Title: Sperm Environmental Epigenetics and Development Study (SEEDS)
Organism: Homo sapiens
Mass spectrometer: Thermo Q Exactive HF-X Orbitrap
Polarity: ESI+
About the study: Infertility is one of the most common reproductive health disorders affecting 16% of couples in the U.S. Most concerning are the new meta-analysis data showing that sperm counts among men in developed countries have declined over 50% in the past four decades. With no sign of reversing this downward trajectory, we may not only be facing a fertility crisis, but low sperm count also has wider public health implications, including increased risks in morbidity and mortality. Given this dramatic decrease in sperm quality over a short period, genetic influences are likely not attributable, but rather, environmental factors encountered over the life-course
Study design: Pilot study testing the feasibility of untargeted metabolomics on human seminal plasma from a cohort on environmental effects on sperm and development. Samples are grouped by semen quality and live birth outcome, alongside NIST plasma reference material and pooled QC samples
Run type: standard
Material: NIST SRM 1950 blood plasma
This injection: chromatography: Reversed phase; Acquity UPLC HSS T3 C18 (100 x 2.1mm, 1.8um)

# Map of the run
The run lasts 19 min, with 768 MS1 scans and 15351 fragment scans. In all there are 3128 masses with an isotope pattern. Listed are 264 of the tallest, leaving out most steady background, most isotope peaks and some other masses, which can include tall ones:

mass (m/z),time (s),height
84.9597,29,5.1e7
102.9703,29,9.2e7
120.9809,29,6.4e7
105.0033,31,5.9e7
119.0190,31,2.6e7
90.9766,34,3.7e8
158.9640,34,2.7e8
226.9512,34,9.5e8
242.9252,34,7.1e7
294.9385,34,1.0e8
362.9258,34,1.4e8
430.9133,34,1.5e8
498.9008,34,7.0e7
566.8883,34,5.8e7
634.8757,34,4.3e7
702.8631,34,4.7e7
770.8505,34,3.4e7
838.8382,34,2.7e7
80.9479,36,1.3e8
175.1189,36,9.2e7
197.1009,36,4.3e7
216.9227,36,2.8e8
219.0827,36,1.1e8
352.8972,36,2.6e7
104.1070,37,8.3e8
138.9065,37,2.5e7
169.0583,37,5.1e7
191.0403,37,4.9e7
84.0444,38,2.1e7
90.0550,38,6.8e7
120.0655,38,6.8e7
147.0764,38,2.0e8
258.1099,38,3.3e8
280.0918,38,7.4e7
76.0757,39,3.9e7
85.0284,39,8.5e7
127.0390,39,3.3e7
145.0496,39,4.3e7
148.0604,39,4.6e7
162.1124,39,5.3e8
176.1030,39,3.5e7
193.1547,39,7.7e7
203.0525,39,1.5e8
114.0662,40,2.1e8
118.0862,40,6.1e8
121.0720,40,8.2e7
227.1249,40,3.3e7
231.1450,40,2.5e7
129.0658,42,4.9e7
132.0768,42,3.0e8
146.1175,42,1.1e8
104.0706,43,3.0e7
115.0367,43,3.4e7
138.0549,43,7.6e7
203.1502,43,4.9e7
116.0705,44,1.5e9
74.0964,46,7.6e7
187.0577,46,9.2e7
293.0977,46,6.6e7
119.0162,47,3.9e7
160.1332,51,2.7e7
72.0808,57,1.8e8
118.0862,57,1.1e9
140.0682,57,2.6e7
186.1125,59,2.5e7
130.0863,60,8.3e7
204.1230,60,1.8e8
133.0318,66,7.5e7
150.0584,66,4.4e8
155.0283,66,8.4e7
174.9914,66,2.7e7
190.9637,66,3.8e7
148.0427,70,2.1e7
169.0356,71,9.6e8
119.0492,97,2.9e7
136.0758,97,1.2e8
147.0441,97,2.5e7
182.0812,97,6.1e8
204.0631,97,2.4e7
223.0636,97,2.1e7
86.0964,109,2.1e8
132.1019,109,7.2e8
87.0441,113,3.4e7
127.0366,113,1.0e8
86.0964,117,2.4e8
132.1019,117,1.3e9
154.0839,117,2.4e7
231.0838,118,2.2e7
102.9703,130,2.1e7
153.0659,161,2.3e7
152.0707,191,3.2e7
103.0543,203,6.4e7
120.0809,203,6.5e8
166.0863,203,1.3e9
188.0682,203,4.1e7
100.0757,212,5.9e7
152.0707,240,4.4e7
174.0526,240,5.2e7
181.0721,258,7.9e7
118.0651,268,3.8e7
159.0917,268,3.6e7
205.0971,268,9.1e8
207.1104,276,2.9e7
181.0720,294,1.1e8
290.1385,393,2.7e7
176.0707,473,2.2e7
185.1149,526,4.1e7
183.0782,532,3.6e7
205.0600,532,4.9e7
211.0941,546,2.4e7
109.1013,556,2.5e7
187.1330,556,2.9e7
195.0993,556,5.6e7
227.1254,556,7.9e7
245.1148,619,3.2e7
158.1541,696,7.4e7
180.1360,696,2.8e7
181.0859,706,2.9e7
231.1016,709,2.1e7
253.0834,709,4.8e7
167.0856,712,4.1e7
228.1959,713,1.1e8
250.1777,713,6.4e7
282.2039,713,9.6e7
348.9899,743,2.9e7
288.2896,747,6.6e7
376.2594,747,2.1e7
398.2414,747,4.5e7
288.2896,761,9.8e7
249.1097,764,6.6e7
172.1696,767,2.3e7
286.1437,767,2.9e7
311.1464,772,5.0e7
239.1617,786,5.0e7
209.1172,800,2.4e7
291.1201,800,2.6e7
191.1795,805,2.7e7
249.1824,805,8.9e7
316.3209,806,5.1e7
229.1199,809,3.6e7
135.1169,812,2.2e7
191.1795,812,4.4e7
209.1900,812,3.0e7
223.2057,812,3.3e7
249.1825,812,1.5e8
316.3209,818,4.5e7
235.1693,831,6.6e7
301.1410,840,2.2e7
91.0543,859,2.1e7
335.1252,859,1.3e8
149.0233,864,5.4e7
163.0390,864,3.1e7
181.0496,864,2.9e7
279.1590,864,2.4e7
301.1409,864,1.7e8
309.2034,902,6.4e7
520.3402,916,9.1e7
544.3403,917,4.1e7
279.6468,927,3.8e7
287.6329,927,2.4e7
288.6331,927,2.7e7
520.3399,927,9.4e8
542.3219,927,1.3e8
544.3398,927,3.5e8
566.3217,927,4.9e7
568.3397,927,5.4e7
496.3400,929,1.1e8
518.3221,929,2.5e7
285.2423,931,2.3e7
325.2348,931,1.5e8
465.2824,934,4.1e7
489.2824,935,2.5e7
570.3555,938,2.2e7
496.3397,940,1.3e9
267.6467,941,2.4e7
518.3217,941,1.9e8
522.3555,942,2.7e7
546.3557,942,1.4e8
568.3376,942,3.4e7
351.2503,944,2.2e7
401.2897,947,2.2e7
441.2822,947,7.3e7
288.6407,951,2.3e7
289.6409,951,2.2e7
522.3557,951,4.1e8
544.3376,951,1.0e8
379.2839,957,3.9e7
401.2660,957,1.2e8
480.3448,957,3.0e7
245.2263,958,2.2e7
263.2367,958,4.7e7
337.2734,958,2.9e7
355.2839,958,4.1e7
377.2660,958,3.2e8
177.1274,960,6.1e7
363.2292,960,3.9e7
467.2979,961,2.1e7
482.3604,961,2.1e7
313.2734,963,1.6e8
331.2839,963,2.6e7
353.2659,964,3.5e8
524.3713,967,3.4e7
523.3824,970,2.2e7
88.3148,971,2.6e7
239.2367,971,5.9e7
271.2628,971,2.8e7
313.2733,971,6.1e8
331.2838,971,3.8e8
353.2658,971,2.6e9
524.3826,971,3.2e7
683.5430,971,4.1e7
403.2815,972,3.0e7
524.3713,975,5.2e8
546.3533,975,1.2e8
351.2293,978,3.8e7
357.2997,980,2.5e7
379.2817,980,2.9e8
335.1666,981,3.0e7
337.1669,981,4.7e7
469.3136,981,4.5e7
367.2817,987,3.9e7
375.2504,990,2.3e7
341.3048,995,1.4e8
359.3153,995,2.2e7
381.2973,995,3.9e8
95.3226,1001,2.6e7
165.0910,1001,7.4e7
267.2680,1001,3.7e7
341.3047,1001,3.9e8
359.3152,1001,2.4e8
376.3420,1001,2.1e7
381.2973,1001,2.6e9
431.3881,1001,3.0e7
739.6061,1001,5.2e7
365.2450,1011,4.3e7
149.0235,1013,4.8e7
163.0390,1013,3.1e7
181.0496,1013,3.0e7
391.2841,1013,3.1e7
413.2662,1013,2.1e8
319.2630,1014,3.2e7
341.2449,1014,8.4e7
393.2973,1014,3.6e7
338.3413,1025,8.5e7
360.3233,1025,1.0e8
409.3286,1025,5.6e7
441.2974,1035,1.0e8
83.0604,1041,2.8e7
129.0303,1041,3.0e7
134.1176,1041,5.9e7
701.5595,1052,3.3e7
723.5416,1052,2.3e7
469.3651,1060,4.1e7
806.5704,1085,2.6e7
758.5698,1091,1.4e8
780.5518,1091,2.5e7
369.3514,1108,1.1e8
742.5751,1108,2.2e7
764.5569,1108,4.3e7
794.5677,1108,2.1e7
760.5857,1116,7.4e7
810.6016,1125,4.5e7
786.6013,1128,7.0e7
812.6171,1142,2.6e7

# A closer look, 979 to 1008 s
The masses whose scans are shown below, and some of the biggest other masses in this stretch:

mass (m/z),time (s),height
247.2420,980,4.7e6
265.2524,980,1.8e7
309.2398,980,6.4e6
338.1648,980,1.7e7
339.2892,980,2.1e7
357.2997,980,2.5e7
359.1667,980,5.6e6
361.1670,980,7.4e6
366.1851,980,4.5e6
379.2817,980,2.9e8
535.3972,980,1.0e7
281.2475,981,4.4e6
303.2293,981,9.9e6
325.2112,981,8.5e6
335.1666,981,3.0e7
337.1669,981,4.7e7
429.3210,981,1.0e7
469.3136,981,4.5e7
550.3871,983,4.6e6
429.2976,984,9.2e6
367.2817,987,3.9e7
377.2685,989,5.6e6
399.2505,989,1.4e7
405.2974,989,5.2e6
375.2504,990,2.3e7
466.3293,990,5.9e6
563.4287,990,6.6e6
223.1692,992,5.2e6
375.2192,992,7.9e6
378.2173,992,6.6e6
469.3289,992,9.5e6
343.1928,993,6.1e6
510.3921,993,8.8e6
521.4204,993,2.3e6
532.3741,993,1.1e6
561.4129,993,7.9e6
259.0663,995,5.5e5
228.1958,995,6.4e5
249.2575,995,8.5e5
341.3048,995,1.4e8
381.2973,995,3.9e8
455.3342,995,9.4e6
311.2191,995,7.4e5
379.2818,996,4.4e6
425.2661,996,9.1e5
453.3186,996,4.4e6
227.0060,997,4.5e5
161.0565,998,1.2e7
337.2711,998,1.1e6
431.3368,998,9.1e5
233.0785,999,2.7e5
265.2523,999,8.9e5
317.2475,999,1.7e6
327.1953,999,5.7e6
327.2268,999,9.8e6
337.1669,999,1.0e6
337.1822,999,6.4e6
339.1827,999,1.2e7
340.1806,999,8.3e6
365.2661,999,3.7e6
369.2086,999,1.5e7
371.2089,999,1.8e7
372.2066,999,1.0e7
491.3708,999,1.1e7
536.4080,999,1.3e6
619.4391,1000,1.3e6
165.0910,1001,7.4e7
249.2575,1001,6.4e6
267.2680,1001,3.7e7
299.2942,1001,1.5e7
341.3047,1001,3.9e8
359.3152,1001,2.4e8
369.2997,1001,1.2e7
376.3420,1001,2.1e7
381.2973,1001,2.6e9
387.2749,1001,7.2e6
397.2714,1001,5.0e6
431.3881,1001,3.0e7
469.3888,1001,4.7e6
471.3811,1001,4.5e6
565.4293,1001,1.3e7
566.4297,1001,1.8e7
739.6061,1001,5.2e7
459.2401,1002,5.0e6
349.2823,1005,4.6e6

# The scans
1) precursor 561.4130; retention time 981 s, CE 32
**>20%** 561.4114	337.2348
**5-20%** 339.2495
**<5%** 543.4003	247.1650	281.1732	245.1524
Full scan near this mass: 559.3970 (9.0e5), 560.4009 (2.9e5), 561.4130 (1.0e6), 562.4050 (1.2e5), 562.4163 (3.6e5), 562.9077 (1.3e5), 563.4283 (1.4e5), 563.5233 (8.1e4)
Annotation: Formula: undetermined. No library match.

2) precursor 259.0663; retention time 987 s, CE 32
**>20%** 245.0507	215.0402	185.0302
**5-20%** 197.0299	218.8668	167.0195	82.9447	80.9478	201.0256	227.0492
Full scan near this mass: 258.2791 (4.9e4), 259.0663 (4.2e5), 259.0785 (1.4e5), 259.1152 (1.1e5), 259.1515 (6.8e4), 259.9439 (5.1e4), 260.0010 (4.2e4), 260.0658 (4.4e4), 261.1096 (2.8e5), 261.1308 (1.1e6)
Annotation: Formula candidates: C8H19O5S2+ 0.10. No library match.

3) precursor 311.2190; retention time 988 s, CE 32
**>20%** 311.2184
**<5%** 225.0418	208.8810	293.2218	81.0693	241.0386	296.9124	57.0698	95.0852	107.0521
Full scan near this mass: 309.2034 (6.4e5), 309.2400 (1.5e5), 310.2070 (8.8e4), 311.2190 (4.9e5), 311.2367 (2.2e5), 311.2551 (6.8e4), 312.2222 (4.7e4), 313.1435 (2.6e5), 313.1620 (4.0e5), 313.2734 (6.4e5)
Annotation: Likely siloxane background ion. This scan alone may not settle the call. Confidence 0.93.

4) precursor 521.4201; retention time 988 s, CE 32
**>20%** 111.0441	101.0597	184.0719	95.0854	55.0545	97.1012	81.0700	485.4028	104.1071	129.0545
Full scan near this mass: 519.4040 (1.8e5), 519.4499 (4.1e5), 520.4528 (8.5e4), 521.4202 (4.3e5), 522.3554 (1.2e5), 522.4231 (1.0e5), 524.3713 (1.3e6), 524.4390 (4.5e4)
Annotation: Low-mass fragments fit 129.0545 C6H9O3+, 111.0441 C6H7O2+, 104.1071 C5H14NO+, 101.0597 C5H9O2+, 97.1012 C7H13+, 95.0854 C7H11+, 81.0700 C6H9+, 55.0545 C4H7+. Formula: undetermined. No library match.

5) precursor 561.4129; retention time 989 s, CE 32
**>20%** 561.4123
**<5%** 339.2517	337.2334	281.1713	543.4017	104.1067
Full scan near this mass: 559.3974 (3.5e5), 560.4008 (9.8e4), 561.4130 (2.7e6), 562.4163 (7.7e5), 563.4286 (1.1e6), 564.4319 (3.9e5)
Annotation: Best ion formula, uncertain: C32H58NaO6+. This scan alone may not settle the call.

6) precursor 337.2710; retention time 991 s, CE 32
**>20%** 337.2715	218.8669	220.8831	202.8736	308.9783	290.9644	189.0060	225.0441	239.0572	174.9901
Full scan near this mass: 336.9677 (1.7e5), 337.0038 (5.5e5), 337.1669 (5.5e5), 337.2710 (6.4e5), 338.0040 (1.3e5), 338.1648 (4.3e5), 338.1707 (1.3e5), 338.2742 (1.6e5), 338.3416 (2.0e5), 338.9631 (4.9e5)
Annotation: Formula: undetermined. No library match. The spectrum may be mixed.

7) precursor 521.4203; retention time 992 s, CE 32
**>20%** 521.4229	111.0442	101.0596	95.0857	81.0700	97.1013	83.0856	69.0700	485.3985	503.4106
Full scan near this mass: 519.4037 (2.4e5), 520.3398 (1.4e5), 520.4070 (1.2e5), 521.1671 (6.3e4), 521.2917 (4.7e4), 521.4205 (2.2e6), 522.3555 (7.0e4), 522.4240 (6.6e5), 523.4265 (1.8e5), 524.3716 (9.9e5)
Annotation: C32H57O5+; most likely C32H56O5 as [M+H]+. No structure assigned. Confidence 0.70.
Fragment ions:
  521.4229 = C32H57O5+ (precursor)
  503.4106 = C32H55O4+
  485.3985 = C32H53O3+
  111.0442 = C6H7O2+
  101.0596 = C5H9O2+
  97.1013 = C7H13+
  95.0857 = C7H11+
  83.0856 = C6H11+
  81.0700 = C6H9+
  69.0700 = C5H9+

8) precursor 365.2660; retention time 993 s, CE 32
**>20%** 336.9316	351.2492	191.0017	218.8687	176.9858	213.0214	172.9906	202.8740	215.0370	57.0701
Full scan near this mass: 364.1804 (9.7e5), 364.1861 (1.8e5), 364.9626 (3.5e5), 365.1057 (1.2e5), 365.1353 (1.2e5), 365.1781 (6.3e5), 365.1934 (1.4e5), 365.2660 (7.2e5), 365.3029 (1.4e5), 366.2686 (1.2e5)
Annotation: Low-mass fragments fit 57.0701 C4H9+. Formula: undetermined. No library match. The spectrum may be mixed.

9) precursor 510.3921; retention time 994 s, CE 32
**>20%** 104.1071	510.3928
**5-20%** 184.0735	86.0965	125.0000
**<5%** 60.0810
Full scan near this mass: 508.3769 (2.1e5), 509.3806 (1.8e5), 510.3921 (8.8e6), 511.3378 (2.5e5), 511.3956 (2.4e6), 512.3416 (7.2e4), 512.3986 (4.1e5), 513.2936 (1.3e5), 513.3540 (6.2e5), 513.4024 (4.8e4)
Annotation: C26H56NO6P, seen as [M+H]+: LPC O-18:0.
Fragment ions:
  510.3928 = C26H57NO6P+ (precursor)
  184.0735 = C5H15NO4P+
  125.0000 = C2H6O4P+
  104.1071 = C5H14NO+
  86.0965 = C5H12N+
  60.0810 = C3H10N+

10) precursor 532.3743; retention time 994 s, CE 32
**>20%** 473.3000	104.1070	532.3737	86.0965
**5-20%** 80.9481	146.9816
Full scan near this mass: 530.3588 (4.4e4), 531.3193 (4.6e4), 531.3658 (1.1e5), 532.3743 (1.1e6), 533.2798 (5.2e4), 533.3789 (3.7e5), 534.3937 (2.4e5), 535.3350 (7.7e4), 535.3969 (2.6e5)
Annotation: Elutes with scan 9, and the two masses fit one molecule, C26H56NO6P, as [M+H]+ there and [M+Na]+ here. C26H56NO6P, seen as [M+Na]+: LPC O-18:0. Branching and the place of the chain on the backbone are not determined.
Fragment ions:
  532.3737 = C26H56NNaO6P+ (precursor)
  473.3000 = C23H47NaO6P+
  146.9816 = C2H5NaO4P+
  104.1070 = C5H14NO+
  86.0965 = C5H12N+

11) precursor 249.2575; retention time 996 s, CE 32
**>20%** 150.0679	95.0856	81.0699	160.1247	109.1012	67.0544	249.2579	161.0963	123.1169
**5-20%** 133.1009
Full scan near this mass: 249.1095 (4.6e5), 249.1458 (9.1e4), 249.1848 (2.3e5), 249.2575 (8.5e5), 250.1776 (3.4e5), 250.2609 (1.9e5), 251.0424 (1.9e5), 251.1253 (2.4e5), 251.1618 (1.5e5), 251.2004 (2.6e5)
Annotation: Ion formula C18H33+; adduct and structure open. Confidence 0.98.
Candidates for C18H34O [M+H-H2O]+, with the chance of each:
  octadeca-10,12-dien-9-ol, CCCCCC=CC=CC(O)CCCCCCCC (0.13)
  octadeca-9,12-dien-8-ol, CCCCCC=CCC=CC(O)CCCCCCC (0.11)
  octadeca-8,10-dien-7-ol, CCCCCCCC=CC=CC(O)CCCCCC (0.11)
  octadeca-7,9-dien-6-ol, CCCCCCCCC=CC=CC(O)CCCCC (0.05)
  something else (0.60)
Fragment ions:
  249.2579 = C18H33+ (precursor)
  123.1169 = C9H15+
  109.1012 = C8H13+
  95.0856 = C7H11+
  81.0699 = C6H9+
  67.0544 = C5H7+

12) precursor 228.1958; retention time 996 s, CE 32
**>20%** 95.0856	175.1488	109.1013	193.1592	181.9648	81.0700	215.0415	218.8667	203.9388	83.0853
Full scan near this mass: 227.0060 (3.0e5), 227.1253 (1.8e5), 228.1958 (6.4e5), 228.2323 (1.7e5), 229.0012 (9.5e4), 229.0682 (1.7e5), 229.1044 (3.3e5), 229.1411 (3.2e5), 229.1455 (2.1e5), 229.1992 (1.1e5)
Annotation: Ion formula C13H26NO2+; adduct and structure open. Confidence 0.99.
Candidates, with the chance of each:
  1-(heptan-2-ylamino)cyclopentane-1-carboxylic acid, CCCCCC(C)NC1(C(=O)O)CCCC1 as [M+H]+ (0.44)
  Hydroxymethylpentylcyclohexenecarboxaldehyde, CC(C)(O)CCCC1=CCC(C=O)CC1 as [M+NH4]+ (0.03)
  something else (0.53)
Fragment ions:
  193.1592 = C13H21O+
  175.1488 = C13H19+
  109.1013 = C8H13+
  95.0856 = C7H11+
  83.0853 = C6H11+
  81.0700 = C6H9+

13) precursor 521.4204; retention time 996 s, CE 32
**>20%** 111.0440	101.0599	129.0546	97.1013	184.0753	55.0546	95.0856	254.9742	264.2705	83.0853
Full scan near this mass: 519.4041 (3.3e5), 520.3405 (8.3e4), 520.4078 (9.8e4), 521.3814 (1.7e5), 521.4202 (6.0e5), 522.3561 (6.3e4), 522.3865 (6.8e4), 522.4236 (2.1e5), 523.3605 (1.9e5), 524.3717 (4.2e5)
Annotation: Low-mass fragments fit 129.0546 C6H9O3+, 111.0440 C6H7O2+, 101.0599 C5H9O2+, 97.1013 C7H13+, 95.0856 C7H11+, 83.0853 C6H11+, 55.0546 C4H7+. Formula: undetermined. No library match.

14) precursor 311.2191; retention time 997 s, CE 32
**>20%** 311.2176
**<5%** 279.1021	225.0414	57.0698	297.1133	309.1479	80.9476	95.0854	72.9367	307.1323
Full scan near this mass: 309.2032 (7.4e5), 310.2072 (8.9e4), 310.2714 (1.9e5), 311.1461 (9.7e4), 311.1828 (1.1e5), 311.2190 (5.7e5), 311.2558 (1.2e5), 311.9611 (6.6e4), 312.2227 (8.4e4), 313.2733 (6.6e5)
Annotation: Best ion formula, uncertain: C16H32NaO4+. This scan alone may not settle the call.

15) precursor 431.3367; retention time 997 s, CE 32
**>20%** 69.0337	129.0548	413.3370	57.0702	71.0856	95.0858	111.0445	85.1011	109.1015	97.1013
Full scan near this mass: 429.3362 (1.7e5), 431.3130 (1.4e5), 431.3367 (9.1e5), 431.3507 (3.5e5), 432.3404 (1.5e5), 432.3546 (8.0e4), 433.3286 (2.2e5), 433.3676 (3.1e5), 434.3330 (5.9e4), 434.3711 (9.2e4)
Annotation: Low-mass fragments fit 129.0548 C6H9O3+, 111.0445 C6H7O2+, 109.1015 C8H13+, 97.1013 C7H13+, 95.0858 C7H11+, 85.1011 C6H13+, 71.0856 C5H11+, 69.0337 C4H5O+, 57.0702 C4H9+. Formula: undetermined. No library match.

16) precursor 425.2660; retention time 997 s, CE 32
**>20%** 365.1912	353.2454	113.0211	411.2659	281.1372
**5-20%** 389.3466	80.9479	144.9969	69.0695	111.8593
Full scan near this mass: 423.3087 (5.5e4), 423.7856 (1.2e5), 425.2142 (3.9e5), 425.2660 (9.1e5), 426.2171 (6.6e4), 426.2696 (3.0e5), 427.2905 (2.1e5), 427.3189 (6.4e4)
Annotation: Ion formula C25H38NaO4+; adduct and structure open. Another ion of the same compound would help confirm this.

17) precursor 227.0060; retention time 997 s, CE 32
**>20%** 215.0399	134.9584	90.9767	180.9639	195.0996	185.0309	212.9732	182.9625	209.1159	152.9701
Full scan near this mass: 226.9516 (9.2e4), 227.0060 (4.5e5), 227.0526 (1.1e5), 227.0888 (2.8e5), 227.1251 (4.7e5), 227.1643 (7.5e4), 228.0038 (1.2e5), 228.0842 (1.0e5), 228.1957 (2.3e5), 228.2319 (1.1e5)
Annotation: Reads as nickel adduct ion (NiC6H12NO3Na+). Confidence 0.52. The spectrum may be mixed.

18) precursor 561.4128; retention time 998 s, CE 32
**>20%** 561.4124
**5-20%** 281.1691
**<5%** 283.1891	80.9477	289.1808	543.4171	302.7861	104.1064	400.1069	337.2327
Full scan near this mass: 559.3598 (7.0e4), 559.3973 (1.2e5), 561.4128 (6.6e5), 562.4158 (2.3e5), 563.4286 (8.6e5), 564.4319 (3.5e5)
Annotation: Best ion formula, uncertain: C32H58NaO6+. This scan alone may not settle the call.

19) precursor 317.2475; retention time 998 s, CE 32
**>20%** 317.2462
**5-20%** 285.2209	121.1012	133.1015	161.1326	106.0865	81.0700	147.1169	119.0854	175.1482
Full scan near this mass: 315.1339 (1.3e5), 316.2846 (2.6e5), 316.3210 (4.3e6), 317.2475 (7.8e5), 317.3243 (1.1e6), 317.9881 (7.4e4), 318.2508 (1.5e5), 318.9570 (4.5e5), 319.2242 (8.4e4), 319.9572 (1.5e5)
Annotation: Ion formula C21H33O2+; adduct and structure open. Confidence 1.00.
Fragment ions:
  317.2462 = C21H33O2+ (precursor)
  285.2209 = C20H29O+
  175.1482 = C13H19+
  161.1326 = C12H17+
  147.1169 = C11H15+
  133.1015 = C10H13+
  121.1012 = C9H13+
  119.0854 = C9H11+
  81.0700 = C6H9+

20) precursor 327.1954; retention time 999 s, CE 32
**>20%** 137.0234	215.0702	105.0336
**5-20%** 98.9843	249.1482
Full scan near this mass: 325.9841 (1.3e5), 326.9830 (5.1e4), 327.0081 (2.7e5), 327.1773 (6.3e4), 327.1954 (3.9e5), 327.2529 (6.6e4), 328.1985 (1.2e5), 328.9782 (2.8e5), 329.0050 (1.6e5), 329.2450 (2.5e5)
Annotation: [M+H]+ of C21H26O3: Octabenzone, CCCCCCCCOc1ccc(C(=O)c2ccccc2)c(O)c1. Confidence 0.93.
Candidates for C21H26O3 [M+H]+, with the chance of each:
  Octabenzone, CCCCCCCCOc1ccc(C(=O)c2ccccc2)c(O)c1 (0.93)
  something else (0.07)
Fragment ions:
  249.1482 = C15H21O3+
  215.0702 = C13H11O3+ from *Oc1ccc(C(=O)c2ccccc2)c(O)c1
  137.0234 = C7H5O3+
  105.0336 = C7H5O+ benzoyl

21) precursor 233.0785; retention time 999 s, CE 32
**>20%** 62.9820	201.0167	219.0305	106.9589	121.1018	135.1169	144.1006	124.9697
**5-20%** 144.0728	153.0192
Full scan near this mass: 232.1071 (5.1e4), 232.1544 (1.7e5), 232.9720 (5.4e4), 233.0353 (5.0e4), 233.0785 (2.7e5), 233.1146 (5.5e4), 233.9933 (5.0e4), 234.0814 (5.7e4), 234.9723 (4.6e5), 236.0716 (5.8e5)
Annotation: Low-mass fragments fit 121.1018 C9H13+. Formula: undetermined. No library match.

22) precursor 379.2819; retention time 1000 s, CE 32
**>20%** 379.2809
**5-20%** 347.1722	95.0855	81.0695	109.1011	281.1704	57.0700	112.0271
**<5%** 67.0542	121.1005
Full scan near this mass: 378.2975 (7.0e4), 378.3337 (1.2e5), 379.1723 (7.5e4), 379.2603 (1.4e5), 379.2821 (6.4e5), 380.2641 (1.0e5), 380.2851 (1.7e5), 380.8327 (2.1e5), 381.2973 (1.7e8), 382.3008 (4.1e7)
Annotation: Best ion formula, uncertain: C21H40NaO4+. Another ion of the same compound would help confirm this. Confidence 0.77.
Fragment ions:
  379.2809 = C21H40NaO4+ (precursor)
  121.1005 = C9H13+
  109.1011 = C8H13+
  95.0855 = C7H11+
  81.0695 = C6H9+
  67.0542 = C5H7+
  57.0700 = C4H9+

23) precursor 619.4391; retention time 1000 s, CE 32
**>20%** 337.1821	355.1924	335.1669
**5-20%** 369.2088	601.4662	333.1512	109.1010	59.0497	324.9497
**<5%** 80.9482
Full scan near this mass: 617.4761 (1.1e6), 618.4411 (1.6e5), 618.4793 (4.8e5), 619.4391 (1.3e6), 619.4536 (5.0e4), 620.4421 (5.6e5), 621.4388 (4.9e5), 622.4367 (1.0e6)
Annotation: Low-mass fragments fit 109.1010 C8H13+, 59.0497 C3H7O+. Formula: undetermined. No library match.

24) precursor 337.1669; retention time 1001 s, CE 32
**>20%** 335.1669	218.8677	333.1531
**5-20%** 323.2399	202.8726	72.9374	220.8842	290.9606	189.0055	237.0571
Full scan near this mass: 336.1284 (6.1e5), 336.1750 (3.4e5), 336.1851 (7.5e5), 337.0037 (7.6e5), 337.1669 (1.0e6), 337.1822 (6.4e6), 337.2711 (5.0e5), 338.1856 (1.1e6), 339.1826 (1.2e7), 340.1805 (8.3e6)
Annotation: Formula: undetermined. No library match. The spectrum may be mixed.

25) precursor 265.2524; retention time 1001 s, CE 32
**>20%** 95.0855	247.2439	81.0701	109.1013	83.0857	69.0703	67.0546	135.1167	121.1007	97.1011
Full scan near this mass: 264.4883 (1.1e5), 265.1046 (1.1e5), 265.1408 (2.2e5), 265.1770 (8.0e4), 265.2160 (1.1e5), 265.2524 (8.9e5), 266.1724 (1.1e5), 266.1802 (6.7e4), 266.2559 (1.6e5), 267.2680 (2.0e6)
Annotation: Low-mass fragments fit 135.1167 C10H15+, 109.1013 C8H13+, 97.1011 C7H13+, 95.0855 C7H11+, 83.0857 C6H11+, 81.0701 C6H9+, 69.0703 C5H9+, 67.0546 C5H7+. Formula: undetermined. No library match.

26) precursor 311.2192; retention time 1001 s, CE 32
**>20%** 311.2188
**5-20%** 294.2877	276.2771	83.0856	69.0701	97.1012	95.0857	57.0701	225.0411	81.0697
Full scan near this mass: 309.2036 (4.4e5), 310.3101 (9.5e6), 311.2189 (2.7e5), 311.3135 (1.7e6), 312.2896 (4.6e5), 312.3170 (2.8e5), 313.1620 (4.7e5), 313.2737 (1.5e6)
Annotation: Best ion formula, uncertain: C16H32NaO4+. Confidence 0.76. The spectrum may be mixed.
Fragment ions:
  311.2188 = C16H32NaO4+ (precursor)
  97.1012 = C7H13+
  95.0857 = C7H11+
  83.0856 = C6H11+
  81.0697 = C6H9+
  69.0701 = C5H9+
  57.0701 = C4H9+

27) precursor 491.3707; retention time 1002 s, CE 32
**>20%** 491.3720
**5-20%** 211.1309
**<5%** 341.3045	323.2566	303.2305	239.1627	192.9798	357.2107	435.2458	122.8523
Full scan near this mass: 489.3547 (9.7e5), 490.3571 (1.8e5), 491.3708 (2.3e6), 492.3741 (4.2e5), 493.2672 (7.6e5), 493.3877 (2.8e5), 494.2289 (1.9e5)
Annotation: Formula candidates: C28H52NaO5+ 0.12. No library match.

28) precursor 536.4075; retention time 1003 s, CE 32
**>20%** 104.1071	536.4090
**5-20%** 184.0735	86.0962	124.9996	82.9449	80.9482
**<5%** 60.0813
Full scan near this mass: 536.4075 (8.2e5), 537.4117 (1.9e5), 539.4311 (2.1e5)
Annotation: Probably LPC O-20:1, C28H58NO6P, as [M+H]+. Confidence 0.86.
Fragment ions:
  536.4090 = C28H59NO6P+ (precursor)
  184.0735 = C5H15NO4P+
  124.9996 = C2H6O4P+
  104.1071 = C5H14NO+
  86.0962 = C5H12N+

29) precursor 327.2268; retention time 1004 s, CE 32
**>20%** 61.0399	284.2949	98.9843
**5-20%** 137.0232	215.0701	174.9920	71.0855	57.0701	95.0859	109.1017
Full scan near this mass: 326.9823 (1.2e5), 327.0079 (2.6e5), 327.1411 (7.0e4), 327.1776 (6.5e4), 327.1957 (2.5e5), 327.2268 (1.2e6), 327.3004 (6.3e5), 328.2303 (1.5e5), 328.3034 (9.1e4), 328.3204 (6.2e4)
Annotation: Low-mass fragments fit 109.1017 C8H13+, 95.0859 C7H11+, 71.0855 C5H11+, 57.0701 C4H9+. Formula: undetermined. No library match. The spectrum may be mixed.

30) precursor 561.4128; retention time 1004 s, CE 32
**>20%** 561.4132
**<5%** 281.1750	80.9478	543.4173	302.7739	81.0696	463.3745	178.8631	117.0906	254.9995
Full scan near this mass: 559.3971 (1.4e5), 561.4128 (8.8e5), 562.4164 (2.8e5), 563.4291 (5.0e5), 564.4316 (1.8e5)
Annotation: Best ion formula, uncertain: C32H58NaO6+. This scan alone may not settle the call.

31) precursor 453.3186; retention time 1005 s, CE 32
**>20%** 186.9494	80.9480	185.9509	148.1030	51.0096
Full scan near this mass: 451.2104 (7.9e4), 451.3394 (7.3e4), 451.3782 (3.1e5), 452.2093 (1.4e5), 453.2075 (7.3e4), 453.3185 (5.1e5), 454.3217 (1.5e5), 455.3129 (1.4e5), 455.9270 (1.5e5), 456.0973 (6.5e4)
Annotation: Ion formula C24H46NaO6+; adduct and structure open. Another ion of the same compound would help confirm this.

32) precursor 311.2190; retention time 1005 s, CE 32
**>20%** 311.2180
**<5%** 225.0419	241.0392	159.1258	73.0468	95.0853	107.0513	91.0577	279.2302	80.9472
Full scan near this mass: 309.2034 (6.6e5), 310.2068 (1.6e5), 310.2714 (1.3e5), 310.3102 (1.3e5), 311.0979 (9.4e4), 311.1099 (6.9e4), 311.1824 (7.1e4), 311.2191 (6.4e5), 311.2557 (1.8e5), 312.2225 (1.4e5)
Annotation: Likely siloxane background ion. Confidence 0.95.

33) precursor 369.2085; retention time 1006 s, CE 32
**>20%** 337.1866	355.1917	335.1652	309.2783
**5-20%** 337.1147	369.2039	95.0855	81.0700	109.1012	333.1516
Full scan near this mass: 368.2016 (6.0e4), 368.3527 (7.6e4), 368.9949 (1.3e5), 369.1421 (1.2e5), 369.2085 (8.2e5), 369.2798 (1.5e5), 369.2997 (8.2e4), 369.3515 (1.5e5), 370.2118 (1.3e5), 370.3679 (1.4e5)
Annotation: Low-mass fragments fit 109.1012 C8H13+, 95.0855 C7H11+, 81.0700 C6H9+. Formula: undetermined. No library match.

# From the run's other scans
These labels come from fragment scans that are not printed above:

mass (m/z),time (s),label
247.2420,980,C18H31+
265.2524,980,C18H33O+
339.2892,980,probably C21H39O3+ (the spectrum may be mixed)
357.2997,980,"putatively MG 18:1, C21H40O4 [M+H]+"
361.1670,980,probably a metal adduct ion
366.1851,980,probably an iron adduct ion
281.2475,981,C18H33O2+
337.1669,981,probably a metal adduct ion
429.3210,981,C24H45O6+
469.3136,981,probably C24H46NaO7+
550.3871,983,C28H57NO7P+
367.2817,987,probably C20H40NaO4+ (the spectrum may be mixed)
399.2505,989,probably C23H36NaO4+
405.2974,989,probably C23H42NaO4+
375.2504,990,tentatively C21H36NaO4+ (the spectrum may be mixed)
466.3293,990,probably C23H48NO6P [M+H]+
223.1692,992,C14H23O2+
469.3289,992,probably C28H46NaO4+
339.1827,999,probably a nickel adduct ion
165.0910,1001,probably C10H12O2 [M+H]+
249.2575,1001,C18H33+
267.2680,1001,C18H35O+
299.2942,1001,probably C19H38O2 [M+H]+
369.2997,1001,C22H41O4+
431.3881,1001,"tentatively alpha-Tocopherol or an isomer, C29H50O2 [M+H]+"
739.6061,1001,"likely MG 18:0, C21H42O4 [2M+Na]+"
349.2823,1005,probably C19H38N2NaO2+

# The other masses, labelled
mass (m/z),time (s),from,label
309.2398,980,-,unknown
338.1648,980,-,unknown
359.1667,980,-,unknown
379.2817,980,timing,probably [M+Na]+ of the molecule that gives 357.2997 (putatively MG 18:1)
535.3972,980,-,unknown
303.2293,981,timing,probably [M+Na]+ of the molecule that gives 281.2475 (C18H32O2)
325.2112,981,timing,probably [M+2Na-H]+ of the molecule that gives 281.2475 (C18H32O2)
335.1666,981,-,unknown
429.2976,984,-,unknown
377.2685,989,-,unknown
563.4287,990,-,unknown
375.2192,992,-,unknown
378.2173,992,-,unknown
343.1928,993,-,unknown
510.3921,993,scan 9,"putatively LPC O-18:0, C26H56NO6P [M+H]+"
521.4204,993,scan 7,probably C32H56O5 [M+H]+
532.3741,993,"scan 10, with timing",probably [M+Na]+ of the molecule that gives 510.3921 (putatively LPC O-18:0)
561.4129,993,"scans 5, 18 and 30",tentatively C32H58NaO6+
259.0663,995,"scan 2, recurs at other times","unknown (perhaps background, or a peak's tail)"
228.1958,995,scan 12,C13H26NO2+
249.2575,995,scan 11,C18H33+
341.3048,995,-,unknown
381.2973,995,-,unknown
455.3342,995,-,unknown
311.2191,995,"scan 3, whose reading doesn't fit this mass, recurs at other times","unknown (perhaps background, or a peak's tail)"
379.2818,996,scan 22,tentatively C21H40NaO4+
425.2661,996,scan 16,probably C25H38NaO4+
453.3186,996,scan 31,probably C24H46NaO6+
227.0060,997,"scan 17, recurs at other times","probably a nickel adduct ion (perhaps background, or a peak's tail)"
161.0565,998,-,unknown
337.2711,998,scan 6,unknown
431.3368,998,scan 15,unknown
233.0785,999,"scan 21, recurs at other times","unknown (perhaps background, or a peak's tail)"
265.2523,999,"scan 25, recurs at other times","unknown (perhaps background, or a peak's tail)"
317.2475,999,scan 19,C21H33O2+
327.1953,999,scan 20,"Octabenzone, C21H26O3 [M+H]+, usually a lab contaminant"
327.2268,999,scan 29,unknown
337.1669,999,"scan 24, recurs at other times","unknown (perhaps background, or a peak's tail)"
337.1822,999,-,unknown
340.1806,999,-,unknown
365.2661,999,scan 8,unknown
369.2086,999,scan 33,unknown
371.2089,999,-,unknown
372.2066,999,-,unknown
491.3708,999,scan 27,unknown
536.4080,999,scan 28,"likely LPC O-20:1, C28H58NO6P [M+H]+"
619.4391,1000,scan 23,unknown
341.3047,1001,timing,probably [M+H-H2O]+ of the molecule that gives 739.6061 (likely MG 18:0)
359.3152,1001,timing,probably [M+H]+ of the molecule that gives 739.6061 (likely MG 18:0)
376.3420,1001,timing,probably [M+NH4]+ of the molecule that gives 739.6061 (likely MG 18:0)
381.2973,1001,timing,probably [M+Na]+ of the molecule that gives 739.6061 (likely MG 18:0)
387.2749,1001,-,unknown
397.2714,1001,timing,probably [M+K]+ of the molecule that gives 739.6061 (likely MG 18:0)
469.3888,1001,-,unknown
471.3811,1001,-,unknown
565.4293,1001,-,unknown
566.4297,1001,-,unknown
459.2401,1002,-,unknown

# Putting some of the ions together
- At 980 s, 2 masses probably come from one molecule, putatively MG 18:1 (C21H40O4): 357.2997 [M+H]+ and 379.2817 [M+Na]+.
- At 981 s, 3 masses probably come from one molecule, C18H32O2: 281.2475 [M+H]+, 303.2293 [M+Na]+ and 325.2112 [M+2Na-H]+.
- At 993 s, 2 masses probably come from one molecule, putatively LPC O-18:0 (C26H56NO6P): 510.3921 [M+H]+ and 532.3741 [M+Na]+.
- At 1001 s, 6 masses probably come from one molecule, likely MG 18:0 (C21H42O4): 739.6061 [2M+Na]+, 359.3152 [M+H]+, 381.2973 [M+Na]+, 376.3420 [M+NH4]+, 397.2714 [M+K]+ and 341.3047 [M+H-H2O]+.